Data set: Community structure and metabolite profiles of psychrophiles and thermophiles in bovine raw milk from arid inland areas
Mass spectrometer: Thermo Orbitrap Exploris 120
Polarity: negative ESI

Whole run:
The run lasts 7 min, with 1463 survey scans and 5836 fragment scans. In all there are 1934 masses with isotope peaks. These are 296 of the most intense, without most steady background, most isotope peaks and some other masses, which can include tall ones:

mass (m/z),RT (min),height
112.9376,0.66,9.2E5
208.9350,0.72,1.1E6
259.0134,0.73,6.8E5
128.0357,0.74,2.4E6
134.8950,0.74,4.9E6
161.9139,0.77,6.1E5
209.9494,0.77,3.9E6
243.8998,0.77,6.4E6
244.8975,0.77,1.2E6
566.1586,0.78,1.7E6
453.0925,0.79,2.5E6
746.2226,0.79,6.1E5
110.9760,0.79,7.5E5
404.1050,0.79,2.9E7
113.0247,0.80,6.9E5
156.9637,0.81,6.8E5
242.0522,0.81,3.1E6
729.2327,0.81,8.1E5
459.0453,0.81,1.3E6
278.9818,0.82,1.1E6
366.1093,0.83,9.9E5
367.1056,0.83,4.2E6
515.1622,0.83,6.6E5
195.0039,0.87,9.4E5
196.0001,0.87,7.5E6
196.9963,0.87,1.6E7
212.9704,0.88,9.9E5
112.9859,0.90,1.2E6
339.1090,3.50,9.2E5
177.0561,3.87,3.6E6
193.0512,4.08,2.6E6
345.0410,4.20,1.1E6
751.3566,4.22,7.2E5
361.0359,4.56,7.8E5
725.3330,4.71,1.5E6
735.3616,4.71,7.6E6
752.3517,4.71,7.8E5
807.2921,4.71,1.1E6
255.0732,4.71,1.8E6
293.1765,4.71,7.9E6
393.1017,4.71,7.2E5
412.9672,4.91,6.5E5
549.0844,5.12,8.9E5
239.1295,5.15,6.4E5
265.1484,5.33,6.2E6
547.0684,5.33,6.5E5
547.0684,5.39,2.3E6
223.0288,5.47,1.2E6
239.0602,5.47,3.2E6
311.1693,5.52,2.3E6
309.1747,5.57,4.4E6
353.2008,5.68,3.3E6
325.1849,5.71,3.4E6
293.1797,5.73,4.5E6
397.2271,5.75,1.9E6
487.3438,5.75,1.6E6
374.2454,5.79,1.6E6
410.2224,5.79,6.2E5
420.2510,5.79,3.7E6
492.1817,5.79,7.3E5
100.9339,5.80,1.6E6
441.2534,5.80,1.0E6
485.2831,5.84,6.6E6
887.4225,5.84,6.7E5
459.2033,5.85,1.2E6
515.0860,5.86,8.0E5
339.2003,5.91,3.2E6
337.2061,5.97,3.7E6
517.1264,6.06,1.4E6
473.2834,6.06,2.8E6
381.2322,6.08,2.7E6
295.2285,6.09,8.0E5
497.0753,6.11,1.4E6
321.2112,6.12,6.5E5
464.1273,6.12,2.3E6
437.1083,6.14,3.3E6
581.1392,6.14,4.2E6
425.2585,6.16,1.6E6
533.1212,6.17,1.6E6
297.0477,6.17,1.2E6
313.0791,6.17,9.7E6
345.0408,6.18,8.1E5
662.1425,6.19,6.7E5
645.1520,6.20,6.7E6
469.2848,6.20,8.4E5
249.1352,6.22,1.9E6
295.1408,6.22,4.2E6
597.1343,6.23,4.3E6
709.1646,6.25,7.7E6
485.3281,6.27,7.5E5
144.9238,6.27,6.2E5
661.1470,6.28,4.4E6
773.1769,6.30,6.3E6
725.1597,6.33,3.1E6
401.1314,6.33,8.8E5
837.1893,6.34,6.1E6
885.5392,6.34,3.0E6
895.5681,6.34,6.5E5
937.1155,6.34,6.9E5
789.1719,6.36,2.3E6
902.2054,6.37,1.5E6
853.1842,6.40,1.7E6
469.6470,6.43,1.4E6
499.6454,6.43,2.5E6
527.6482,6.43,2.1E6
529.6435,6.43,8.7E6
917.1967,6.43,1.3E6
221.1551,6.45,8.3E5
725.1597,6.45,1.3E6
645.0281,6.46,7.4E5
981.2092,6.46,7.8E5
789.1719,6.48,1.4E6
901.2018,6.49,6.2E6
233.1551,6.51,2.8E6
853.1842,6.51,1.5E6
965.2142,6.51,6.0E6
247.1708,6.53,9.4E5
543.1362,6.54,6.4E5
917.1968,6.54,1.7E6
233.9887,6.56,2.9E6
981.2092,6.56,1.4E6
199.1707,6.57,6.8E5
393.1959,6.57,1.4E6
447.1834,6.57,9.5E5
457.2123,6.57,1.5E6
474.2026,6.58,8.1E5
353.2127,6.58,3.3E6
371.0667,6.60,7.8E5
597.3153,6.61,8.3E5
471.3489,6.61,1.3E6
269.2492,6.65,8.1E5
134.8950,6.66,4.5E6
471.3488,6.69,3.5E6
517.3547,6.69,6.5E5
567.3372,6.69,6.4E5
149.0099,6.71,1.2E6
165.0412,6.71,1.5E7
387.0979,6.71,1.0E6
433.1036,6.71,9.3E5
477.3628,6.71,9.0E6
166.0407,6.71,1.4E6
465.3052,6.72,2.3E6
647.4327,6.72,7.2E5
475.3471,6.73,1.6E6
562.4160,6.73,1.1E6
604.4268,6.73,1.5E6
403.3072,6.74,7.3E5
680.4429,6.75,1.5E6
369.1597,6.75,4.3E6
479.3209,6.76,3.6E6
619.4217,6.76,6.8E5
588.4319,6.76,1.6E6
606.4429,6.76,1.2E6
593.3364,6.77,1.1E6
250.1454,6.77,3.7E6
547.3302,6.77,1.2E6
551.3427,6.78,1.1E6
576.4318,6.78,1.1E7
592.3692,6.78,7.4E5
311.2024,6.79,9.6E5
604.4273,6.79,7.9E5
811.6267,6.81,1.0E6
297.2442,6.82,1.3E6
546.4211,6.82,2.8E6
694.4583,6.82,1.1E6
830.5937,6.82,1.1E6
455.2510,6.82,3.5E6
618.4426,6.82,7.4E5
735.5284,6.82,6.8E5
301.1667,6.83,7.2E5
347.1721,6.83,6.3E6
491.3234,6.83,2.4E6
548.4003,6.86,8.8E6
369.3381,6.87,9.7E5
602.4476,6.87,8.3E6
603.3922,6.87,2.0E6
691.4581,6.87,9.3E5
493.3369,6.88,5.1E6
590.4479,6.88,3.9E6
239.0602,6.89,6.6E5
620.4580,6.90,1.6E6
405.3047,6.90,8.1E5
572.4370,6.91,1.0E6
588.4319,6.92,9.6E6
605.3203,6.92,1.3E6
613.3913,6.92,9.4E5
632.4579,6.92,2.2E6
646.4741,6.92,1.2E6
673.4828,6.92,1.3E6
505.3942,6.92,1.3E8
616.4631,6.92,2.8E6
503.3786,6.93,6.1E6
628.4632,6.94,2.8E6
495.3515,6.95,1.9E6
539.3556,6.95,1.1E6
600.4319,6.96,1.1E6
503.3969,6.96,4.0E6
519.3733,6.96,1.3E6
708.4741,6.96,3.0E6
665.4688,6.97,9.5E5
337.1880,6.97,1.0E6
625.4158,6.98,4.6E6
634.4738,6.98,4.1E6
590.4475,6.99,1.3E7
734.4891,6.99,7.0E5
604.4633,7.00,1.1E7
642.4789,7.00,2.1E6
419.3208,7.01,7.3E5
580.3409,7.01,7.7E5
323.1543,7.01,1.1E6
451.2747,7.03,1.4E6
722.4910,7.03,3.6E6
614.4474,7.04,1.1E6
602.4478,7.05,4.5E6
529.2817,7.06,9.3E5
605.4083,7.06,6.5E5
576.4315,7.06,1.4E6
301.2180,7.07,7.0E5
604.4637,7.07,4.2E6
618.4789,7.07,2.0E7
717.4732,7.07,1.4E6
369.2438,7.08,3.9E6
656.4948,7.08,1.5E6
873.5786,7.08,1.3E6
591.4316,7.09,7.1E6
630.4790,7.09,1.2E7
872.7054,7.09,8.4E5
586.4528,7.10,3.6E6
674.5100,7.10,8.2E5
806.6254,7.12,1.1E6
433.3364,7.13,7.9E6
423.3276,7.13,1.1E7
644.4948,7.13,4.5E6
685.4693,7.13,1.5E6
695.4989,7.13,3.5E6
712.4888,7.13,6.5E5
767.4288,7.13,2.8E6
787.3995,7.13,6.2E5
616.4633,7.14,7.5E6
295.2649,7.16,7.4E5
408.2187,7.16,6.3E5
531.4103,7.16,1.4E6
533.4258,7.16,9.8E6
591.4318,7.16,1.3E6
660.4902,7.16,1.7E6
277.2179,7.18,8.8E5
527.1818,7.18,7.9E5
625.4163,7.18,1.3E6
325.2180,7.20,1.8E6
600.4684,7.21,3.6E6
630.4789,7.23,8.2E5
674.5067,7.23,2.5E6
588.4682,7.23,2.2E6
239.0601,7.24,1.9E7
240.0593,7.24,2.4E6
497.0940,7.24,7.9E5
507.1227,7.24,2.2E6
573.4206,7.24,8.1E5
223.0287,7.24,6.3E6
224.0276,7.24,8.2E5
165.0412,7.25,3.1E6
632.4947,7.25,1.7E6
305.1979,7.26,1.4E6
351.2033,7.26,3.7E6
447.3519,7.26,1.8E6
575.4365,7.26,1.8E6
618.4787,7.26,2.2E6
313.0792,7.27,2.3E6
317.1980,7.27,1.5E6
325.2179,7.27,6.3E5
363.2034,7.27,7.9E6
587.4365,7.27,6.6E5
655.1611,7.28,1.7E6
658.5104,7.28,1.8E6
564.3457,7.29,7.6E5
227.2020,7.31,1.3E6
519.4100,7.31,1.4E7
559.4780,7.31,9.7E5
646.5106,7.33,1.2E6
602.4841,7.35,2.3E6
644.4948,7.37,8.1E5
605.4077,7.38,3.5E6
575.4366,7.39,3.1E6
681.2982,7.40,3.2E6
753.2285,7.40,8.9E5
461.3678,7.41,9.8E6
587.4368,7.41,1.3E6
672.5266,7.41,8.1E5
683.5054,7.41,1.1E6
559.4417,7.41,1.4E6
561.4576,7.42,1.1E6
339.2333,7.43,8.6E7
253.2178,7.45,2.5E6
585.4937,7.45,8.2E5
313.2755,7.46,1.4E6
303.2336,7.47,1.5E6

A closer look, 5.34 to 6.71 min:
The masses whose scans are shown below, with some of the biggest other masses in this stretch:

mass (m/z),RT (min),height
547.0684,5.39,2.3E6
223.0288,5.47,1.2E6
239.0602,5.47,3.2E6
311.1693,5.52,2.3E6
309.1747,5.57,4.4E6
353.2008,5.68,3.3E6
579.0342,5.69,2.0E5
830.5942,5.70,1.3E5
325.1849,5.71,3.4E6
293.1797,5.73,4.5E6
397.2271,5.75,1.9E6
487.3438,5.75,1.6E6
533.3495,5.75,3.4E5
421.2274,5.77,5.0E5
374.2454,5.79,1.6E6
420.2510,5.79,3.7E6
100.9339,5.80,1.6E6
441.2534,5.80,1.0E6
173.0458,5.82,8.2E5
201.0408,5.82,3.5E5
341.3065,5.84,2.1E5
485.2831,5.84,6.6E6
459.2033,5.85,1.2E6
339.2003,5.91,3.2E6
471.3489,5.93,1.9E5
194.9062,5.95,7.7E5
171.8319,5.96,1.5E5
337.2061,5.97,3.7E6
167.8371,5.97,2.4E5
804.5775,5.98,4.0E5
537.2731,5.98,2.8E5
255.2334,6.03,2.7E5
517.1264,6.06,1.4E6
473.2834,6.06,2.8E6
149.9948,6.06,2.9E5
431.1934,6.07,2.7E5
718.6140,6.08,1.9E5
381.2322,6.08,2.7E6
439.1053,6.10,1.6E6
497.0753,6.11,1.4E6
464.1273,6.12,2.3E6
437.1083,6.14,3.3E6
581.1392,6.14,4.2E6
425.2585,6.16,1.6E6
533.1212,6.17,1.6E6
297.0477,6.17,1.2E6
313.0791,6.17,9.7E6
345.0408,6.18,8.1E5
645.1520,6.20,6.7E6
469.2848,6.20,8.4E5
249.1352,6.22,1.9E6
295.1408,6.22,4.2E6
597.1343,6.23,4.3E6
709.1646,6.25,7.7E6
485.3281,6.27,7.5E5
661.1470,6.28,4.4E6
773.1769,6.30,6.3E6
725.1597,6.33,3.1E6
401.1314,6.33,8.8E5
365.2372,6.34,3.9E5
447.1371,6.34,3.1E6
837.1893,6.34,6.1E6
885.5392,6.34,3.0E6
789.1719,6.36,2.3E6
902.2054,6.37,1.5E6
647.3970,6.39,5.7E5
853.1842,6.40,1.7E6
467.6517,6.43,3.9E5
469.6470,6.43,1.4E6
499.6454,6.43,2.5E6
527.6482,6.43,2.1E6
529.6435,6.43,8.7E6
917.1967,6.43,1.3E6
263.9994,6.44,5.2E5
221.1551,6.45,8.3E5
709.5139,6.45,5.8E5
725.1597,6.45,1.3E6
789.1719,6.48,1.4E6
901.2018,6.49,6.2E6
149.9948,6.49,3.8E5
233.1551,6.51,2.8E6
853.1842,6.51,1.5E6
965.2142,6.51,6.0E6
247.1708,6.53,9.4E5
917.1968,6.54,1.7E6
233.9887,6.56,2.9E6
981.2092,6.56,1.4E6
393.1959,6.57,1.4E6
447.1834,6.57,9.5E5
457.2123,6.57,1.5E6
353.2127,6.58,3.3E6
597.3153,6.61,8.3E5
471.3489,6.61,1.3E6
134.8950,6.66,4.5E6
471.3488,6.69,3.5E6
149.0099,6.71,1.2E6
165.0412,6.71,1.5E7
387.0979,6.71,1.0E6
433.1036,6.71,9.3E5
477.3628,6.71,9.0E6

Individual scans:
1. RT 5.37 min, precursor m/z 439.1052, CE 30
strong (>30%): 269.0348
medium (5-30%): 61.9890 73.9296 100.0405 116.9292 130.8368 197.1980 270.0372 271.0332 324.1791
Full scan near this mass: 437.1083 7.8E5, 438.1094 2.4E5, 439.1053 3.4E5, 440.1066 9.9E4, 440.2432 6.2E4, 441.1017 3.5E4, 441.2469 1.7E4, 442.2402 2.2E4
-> Tentative composition C23H20ClN2O5-. This scan alone may not settle the call.
Peak assignments: 269.0348: C11H10ClN2O4- (loss of C12H10O); 100.0405: C4H6NO2-
Ranked candidates for C23H20N2O5 [M+Cl]-: 0.13 bentiromide, O=C(O)c1ccc(NC(=O)C(Cc2ccc(O)cc2)NC(=O)c2ccccc2)cc1; 0.87 not listed

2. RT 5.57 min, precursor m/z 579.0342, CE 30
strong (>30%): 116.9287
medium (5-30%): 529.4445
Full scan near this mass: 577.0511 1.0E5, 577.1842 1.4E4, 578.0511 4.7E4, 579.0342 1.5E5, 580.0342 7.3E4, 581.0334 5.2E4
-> Likely inorganic or metal-containing ion. This scan alone may not settle the call.

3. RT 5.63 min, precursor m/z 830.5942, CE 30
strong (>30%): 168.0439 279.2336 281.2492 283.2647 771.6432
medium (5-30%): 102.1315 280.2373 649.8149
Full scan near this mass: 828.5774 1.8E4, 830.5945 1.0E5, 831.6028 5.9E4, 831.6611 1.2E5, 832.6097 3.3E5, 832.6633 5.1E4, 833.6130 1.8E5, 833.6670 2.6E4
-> C45H85NO10P-; most likely C44H84NO8P as [M+HCOO]-. No structure assigned. Class: Glycerophospholipids.
Peak assignments: 283.2647: C18H35O2-; 281.2492: C18H33O2-; 279.2336: C18H31O2-; 168.0439: C4H11NO4P-

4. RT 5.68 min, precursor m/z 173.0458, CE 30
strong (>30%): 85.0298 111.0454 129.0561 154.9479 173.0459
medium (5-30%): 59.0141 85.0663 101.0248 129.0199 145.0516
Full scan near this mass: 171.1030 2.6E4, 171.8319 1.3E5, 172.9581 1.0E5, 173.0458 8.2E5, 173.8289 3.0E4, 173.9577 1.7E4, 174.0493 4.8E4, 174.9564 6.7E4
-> C7H9O5-; most likely C7H10O5 as [M-H]-. No structure assigned.
Peak assignments: 173.0459: C7H9O5- precursor; 145.0516: C6H9O4- (loss of CO); 129.0561: C6H9O3- (loss of CO2); 129.0199: C5H5O4- (loss of C2H4O); 111.0454: C6H7O2- (loss of CH2O3); 101.0248: C4H5O3- (loss of C3H4O2); 85.0663: C5H9O- (loss of C2O4); 85.0298: C4H5O2- (loss of C3H4O3); 59.0141: C2H3O2- (loss of C5H6O3)
Ranked candidates for C7H10O5 [M-H]-: 0.30 2-Oxoheptanedioic acid, O=C(O)CCCCC(=O)C(=O)O; 0.05 C=C(C(=O)O)C(O)CCC(=O)O (in silico); 0.04 2-(2-oxoethyl)pentanedioic acid, O=CCC(CCC(=O)O)C(=O)O; 0.03 O=C(O)CCC1OC(=O)CC1O (in silico); 0.58 not listed

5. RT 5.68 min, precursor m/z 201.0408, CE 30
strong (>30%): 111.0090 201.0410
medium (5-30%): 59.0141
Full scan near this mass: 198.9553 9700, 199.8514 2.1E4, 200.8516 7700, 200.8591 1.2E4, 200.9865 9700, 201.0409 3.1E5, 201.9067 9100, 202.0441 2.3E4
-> Composition C8H9O6-; not identified further.
Peak assignments: 201.0410: C8H9O6- precursor; 111.0090: C5H3O3- (loss of C3H6O3); 59.0141: C2H3O2- (loss of C6H6O4)
Ranked candidates for C8H10O6 [M-H]-: 0.17 3-ethoxycarbonylpent-2-enedioic acid, CCOC(=O)C(=CC(=O)O)CC(=O)O; 0.83 not listed

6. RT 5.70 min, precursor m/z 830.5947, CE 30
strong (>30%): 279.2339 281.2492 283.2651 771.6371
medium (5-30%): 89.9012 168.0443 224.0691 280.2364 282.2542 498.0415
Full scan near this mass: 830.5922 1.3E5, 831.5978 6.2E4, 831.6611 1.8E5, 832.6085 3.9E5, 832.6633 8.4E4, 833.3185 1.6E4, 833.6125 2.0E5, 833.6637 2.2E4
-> C45H85NO10P-; most likely C44H84NO8P as [M+HCOO]-. No structure assigned. Class: Glycerophospholipids.
Peak assignments: 283.2651: C18H35O2-; 281.2492: C18H33O2-; 279.2339: C18H31O2-; 224.0691: C7H15NO5P-; 168.0443: C4H11NO4P-

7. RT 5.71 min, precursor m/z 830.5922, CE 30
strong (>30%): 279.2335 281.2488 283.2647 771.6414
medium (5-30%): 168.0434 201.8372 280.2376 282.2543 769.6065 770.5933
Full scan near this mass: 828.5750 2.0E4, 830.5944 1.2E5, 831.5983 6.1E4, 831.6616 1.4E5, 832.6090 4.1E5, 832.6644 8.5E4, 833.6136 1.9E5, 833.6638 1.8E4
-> C45H85NO10P-; most likely C44H84NO8P as [M+HCOO]-. No structure assigned. Class: Glycerophospholipids.
Peak assignments: 283.2647: C18H35O2-; 281.2488: C18H33O2-; 279.2335: C18H31O2-; 168.0434: C4H11NO4P-

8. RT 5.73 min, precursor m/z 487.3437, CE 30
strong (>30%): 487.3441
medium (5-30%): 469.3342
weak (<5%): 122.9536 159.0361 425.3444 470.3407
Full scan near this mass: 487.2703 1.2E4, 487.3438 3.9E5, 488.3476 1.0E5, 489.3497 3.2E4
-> [M-H]- of C30H48O5; best candidate, uncertain: uncaric acid, CC1CCC2(C(=O)O)CCC3(C)C(=CCC4C5(C)CCC(O)C(C)(C)C5C(O)CC43C)C2C1(C)O. Class: Prenol lipids.
Peak assignments: 487.3441: C30H47O5- precursor; 470.3407: C30H46O4-•; 469.3342: C30H45O4- (loss of H2O); 425.3444: C29H45O2- (loss of CH2O3)
Ranked candidates for C30H48O5 [M-H]-: 0.68 uncaric acid, CC1CCC2(C(=O)O)CCC3(C)C(=CCC4C5(C)CCC(O)C(C)(C)C5C(O)CC43C)C2C1(C)O; 0.13 CC1CCC2(C(=O)O)CCC3(C)C(=CCC4C5(C)CCC(O)(O)C(C)(C)C5CCC43C)C2C1(C)O; 0.19 not listed

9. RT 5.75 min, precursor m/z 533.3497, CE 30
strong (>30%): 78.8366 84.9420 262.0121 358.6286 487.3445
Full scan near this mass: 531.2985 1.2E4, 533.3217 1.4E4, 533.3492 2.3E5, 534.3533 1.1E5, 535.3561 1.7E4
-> Elutes with scan 8, and the two masses fit one molecule, C30H48O5, as [M-H]- there and [M+HCOO]- here. So this ion is probably C31H49O7-.

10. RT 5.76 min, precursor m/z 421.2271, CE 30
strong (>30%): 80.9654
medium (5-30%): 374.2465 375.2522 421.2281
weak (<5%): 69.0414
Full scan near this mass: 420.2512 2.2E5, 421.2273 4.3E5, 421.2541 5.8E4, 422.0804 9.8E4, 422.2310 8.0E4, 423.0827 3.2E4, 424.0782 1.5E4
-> C20H37O7S-; most likely C20H38O7S as [M-H]-. No structure assigned. Class: Fatty Acyls.
Peak assignments: 421.2281: C20H37O7S- precursor; 80.9654: HO3S-

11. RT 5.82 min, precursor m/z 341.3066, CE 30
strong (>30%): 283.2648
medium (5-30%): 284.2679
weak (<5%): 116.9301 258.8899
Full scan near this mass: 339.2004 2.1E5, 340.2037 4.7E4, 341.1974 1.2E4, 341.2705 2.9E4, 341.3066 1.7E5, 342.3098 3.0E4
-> C21H41O3-; most likely C21H42O3 as [M-H]-. No structure assigned. Class: Fatty Acyls.
Peak assignments: 283.2648: C18H35O2- (loss of C3H6O)
Ranked candidates for C21H42O3 [M-H]-: 0.16 Propylene glycol monostearate, CCCCCCCCCCCCCCCCCC(=O)OCC(C)O; 0.84 not listed

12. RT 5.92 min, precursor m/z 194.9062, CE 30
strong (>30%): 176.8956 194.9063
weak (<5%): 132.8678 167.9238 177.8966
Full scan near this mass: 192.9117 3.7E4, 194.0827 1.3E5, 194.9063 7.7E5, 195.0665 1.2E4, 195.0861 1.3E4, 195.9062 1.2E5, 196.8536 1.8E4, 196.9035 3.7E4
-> Likely inorganic or metal-containing ion.

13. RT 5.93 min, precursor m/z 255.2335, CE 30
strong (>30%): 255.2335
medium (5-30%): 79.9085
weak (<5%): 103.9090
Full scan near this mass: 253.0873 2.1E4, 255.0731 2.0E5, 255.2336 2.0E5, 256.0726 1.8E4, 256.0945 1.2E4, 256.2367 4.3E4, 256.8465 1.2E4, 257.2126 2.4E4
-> Tentative composition C16H31O2-. This scan alone may not settle the call. The spectrum may be mixed.

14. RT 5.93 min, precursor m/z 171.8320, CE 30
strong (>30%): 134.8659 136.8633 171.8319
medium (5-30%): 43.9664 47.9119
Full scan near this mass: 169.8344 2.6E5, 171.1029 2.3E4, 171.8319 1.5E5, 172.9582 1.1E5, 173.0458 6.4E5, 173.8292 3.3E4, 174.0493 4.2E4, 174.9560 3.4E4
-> Likely inorganic or metal-containing ion. This scan alone may not settle the call.

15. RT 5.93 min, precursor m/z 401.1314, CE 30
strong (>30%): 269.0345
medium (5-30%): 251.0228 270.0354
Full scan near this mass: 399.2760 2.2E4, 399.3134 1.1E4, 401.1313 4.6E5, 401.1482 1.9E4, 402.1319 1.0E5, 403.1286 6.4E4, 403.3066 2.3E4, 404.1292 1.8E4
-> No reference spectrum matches. Candidate ion formulas, none certain: C17H26N2O5PS-, score 0.76. Top candidate: [M-H]- of C17H27N2O5PS. Assuming C17H26N2O5PS-: fragments: 269.0345 C10H10N2O5P-, 251.0228 C10H8N2O4P-.

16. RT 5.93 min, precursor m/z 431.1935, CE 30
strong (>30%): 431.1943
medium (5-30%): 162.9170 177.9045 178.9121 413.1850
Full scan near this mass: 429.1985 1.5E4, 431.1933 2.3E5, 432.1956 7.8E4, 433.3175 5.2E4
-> Tentative composition C20H31O10-. This scan alone may not settle the call.

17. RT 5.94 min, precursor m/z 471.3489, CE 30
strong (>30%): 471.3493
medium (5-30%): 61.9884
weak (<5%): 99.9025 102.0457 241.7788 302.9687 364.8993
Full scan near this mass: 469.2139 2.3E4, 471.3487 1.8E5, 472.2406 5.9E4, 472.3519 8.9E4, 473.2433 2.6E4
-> Tentative composition C30H47O4-.

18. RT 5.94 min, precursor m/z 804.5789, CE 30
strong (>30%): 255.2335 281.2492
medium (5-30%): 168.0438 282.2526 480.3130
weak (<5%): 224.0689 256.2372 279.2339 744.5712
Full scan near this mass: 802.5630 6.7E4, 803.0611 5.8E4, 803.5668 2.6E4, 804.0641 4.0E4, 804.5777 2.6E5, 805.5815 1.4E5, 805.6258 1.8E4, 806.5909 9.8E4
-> Likely the lipid PC 34:1 (C42H82NO8P, [M+HCOO]-).
Peak assignments: 480.3130: C23H47NO7P-; 281.2492: C18H33O2-; 255.2335: C16H31O2-; 168.0438: C4H11NO4P-

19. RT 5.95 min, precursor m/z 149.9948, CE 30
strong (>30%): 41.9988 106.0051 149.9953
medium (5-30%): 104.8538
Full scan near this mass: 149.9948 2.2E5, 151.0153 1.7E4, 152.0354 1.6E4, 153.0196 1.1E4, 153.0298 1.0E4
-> Tentative composition C5N3O3-.

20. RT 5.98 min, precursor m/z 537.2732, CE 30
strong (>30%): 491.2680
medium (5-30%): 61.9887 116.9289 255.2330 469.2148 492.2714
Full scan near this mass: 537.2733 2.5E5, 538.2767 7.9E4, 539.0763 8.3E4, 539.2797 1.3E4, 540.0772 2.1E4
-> Tentative composition C29H37N4O6-.
Peak assignments: 491.2680: C28H35N4O4- (loss of CH2O2)

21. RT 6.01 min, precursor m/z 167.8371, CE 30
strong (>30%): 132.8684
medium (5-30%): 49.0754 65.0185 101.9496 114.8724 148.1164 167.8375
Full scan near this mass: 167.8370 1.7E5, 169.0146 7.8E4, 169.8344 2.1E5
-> Likely inorganic or metal-containing ion.

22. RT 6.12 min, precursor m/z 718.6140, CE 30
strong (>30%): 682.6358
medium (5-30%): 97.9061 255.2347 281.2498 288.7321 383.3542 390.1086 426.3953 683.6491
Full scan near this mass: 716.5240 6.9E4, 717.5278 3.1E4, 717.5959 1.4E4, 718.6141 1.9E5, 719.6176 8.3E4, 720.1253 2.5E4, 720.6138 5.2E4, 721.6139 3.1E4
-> Likely the lipid Cer 42:0;O4 (C42H85NO5, [M+Cl]-).
Peak assignments: 682.6358: C42H84NO5- (loss of HCl); 426.3953: C26H52NO3-; 383.3542: C24H47O3-; 281.2498: C18H33O2-; 255.2347: C16H31O2-

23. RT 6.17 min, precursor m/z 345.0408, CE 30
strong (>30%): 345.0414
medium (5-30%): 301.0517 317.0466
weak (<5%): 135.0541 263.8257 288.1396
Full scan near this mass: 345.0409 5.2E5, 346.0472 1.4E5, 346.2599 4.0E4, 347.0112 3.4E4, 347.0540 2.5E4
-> C20H9O6-; most likely C20H10O6 as [M-H]-. No structure assigned.
Ranked candidates for C20H10O6 [M-H]-: 0.28 3,3'-Bisjuglone, O=C1C=C(C2=CC(=O)c3cccc(O)c3C2=O)C(=O)c2c(O)cccc21; 0.15 O=C1C=C(C2=CC(=O)c3c(O)cccc3C2=O)C(=O)c2c(O)cccc21; 0.12 O=C1C(O)=c2c(c3cc(O)c(=O)c4c(O)ccc2c4-3)-c2cccc(O)c21; 0.10 O=C1C(C2=CC(=O)c3c(O)cccc3C2=O)=CC(=O)c2c(O)cccc21; 0.35 not listed

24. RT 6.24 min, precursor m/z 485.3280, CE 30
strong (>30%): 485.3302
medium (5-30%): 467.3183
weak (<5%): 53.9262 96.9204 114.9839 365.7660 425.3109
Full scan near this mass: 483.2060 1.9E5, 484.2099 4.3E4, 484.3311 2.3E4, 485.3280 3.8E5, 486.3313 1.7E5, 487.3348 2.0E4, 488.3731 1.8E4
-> C30H45O5-; most likely C30H46O5 as [M-H]-. No structure assigned.
Peak assignments: 485.3302: C30H45O5- precursor; 467.3183: C30H43O4- (loss of H2O)

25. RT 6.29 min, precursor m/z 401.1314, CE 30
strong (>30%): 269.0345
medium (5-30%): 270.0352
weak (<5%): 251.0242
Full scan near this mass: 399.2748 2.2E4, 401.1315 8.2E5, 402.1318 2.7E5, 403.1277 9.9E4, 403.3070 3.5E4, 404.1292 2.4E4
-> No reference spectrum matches. Candidate ion formulas, none certain: C17H26N2O5PS-, score 0.80. Top candidate: [M-H]- of C17H27N2O5PS. Assuming C17H26N2O5PS-: assigned product ions: 269.0345 C10H10N2O5P-, 251.0242 C10H8N2O4P-.

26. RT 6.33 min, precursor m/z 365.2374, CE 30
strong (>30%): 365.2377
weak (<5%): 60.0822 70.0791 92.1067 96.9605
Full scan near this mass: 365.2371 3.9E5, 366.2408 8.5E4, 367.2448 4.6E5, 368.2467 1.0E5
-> Tentative composition C18H37O5S-. This ion alone may not settle the call.
Peak assignments: 365.2377: C18H37O5S- precursor; 96.9605: HO4S-

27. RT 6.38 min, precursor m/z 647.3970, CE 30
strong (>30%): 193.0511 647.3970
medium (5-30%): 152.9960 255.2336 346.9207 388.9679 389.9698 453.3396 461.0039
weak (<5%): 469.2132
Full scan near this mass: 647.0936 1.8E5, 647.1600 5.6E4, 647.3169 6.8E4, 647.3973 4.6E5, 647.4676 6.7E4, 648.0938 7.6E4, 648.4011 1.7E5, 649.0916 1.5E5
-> C40H55O7-; most likely C40H56O7 as [M-H]-. No structure assigned. Class: Prenol lipids.
Peak assignments: 647.3970: C40H55O7- precursor; 453.3396: C30H45O3- (loss of C10H10O4); 255.2336: C16H31O2-; 193.0511: C10H9O4-

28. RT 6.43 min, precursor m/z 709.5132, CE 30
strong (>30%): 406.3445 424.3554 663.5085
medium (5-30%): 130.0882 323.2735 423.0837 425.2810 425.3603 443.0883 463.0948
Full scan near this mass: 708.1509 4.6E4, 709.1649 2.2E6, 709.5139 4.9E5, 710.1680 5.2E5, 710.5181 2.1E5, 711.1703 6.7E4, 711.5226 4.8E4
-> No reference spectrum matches. Formula: undetermined. Losses from the precursor: CH2O2 to 663.5085. The spectrum may be mixed.

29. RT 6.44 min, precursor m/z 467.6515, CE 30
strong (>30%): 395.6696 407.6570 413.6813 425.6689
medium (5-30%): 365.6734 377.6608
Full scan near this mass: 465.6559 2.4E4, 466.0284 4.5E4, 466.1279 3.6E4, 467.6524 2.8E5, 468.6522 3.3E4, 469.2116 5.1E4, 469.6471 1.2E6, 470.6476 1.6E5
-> Likely inorganic or metal-containing ion.

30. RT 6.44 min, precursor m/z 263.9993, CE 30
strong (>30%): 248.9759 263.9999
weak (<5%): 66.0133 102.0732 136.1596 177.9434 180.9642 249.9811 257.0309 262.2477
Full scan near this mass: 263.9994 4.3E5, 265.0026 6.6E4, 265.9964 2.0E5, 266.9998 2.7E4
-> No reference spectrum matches. Candidate ion formulas, none certain: C7H6NO10-, score 0.12.

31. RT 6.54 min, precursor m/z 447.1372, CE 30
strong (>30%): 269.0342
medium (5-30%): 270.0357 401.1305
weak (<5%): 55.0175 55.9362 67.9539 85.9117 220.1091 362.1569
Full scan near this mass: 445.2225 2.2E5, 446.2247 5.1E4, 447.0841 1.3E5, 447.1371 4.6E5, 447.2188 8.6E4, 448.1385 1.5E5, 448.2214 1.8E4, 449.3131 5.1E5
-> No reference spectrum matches. Candidate ion formulas, none certain: C16H23N4O11-, score 0.38.

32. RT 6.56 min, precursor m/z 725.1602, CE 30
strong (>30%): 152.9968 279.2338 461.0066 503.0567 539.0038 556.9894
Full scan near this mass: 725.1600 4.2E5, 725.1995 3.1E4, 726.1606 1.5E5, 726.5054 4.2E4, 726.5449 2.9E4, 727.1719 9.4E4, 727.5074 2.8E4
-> Tentative composition C31H33O20-. This scan alone may not settle the call.

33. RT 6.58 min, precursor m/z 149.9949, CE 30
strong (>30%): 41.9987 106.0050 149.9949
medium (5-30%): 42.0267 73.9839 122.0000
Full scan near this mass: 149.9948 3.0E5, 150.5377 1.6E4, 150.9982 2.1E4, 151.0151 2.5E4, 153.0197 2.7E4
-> C5N3O3-; most likely C5HN3O3 as [M-H]-. No structure assigned.

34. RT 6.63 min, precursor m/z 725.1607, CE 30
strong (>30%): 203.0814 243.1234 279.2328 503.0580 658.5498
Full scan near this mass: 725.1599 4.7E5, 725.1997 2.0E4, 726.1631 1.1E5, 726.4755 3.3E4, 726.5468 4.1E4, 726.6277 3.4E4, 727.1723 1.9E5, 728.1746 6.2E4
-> Tentative composition C31H33O20-. This scan alone may not settle the call. Some main peaks are unassigned, so the spectrum may be mixed.

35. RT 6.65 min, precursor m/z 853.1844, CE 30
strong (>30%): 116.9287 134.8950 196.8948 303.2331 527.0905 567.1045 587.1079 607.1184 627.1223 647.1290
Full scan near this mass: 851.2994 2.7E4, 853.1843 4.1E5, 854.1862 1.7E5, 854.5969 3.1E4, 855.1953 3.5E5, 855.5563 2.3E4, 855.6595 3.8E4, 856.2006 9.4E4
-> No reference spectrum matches. Formula: undetermined.

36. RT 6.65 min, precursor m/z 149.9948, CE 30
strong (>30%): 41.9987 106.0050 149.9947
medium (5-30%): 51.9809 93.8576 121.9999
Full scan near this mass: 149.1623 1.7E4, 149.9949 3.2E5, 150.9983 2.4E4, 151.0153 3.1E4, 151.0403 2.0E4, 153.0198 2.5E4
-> C5N3O3-; most likely C5HN3O3 as [M-H]-. No structure assigned.

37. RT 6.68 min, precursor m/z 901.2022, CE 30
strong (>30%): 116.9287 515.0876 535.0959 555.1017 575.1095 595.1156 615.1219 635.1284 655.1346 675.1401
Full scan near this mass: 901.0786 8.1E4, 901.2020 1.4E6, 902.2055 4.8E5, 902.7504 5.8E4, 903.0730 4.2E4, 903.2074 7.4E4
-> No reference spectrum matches. Formula: undetermined.

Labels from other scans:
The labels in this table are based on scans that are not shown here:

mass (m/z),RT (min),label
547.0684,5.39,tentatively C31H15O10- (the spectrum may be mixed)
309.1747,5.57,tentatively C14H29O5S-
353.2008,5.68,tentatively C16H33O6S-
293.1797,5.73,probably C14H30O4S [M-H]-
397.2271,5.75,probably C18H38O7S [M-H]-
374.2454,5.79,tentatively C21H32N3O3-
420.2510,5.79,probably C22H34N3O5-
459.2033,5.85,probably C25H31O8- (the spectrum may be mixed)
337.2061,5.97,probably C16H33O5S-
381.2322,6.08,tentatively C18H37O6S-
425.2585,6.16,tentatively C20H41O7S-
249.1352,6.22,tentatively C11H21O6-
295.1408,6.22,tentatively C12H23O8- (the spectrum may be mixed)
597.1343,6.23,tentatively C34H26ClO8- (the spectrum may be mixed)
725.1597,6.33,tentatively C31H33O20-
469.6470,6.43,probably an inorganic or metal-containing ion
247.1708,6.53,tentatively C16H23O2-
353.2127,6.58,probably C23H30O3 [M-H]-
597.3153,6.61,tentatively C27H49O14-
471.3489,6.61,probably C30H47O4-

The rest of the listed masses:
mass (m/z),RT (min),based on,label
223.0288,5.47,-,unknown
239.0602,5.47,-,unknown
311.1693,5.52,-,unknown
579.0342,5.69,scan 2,probably an inorganic or metal-containing ion
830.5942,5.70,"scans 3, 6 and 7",probably C44H84NO8P [M+HCOO]-
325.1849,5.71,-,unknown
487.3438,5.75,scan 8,"tentatively uncaric acid, C30H48O5 [M-H]-"
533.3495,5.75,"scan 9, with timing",probably [M+HCOO]- of the molecule that gives 487.3438 (tentatively uncaric acid)
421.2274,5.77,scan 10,probably C20H38O7S [M-H]-
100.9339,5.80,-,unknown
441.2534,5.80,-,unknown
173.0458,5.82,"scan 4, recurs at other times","probably C7H10O5 [M-H]- (perhaps background, or a peak's tail)"
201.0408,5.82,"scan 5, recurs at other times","C8H9O6- (perhaps background, or a peak's tail)"
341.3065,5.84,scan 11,probably C21H42O3 [M-H]-
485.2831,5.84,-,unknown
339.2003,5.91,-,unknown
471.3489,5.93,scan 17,tentatively C30H47O4-
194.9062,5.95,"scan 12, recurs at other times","probably an inorganic or metal-containing ion (perhaps background, or a peak's tail)"
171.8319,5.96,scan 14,probably an inorganic or metal-containing ion
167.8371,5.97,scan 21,probably an inorganic or metal-containing ion
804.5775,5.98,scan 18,"likely PC 34:1, C42H82NO8P [M+HCOO]-"
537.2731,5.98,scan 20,tentatively C29H37N4O6-
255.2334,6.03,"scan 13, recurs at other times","tentatively C16H31O2- (the spectrum may be mixed) (perhaps background, or a peak's tail)"
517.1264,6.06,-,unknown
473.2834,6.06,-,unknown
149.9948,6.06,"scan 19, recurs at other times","tentatively C5N3O3- (perhaps background, or a peak's tail)"
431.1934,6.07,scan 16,tentatively C20H31O10-
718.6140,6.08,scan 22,"likely Cer 42:0;O4, C42H85NO5 [M+Cl]-"
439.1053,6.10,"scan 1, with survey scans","probably an isotope peak of 437.1083, and not the ion that its scan alone suggests"
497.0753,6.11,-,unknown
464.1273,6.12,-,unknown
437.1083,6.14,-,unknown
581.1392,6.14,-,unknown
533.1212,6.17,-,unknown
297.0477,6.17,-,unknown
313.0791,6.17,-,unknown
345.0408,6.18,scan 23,probably C20H10O6 [M-H]-
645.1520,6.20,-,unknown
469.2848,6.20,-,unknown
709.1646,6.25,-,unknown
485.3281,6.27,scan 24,probably C30H46O5 [M-H]-
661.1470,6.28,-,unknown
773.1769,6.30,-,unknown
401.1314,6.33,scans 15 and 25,unknown
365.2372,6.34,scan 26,tentatively C18H37O5S-
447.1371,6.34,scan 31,unknown
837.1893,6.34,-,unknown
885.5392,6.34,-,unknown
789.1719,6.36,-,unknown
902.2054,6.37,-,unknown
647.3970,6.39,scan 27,probably C40H56O7 [M-H]-
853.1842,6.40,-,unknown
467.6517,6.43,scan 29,probably an inorganic or metal-containing ion
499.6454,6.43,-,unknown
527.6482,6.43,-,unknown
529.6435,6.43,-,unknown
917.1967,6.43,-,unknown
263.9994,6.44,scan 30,unknown
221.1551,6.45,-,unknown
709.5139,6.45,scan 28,unknown
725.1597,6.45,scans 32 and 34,tentatively C31H33O20-
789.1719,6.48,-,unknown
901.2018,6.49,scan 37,unknown
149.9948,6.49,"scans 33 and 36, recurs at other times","probably C5HN3O3 [M-H]- (perhaps background, or a peak's tail)"
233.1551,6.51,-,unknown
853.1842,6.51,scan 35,unknown
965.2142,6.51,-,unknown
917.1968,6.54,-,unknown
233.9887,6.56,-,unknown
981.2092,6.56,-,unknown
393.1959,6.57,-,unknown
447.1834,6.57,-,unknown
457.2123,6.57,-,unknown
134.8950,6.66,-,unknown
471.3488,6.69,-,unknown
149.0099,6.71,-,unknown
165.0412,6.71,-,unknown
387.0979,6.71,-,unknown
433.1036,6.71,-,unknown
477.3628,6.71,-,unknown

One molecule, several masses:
- At 5.75 min, 2 masses probably come from one molecule, tentatively uncaric acid (C30H48O5): 487.3438 [M-H]- and 533.3495 [M+HCOO]-.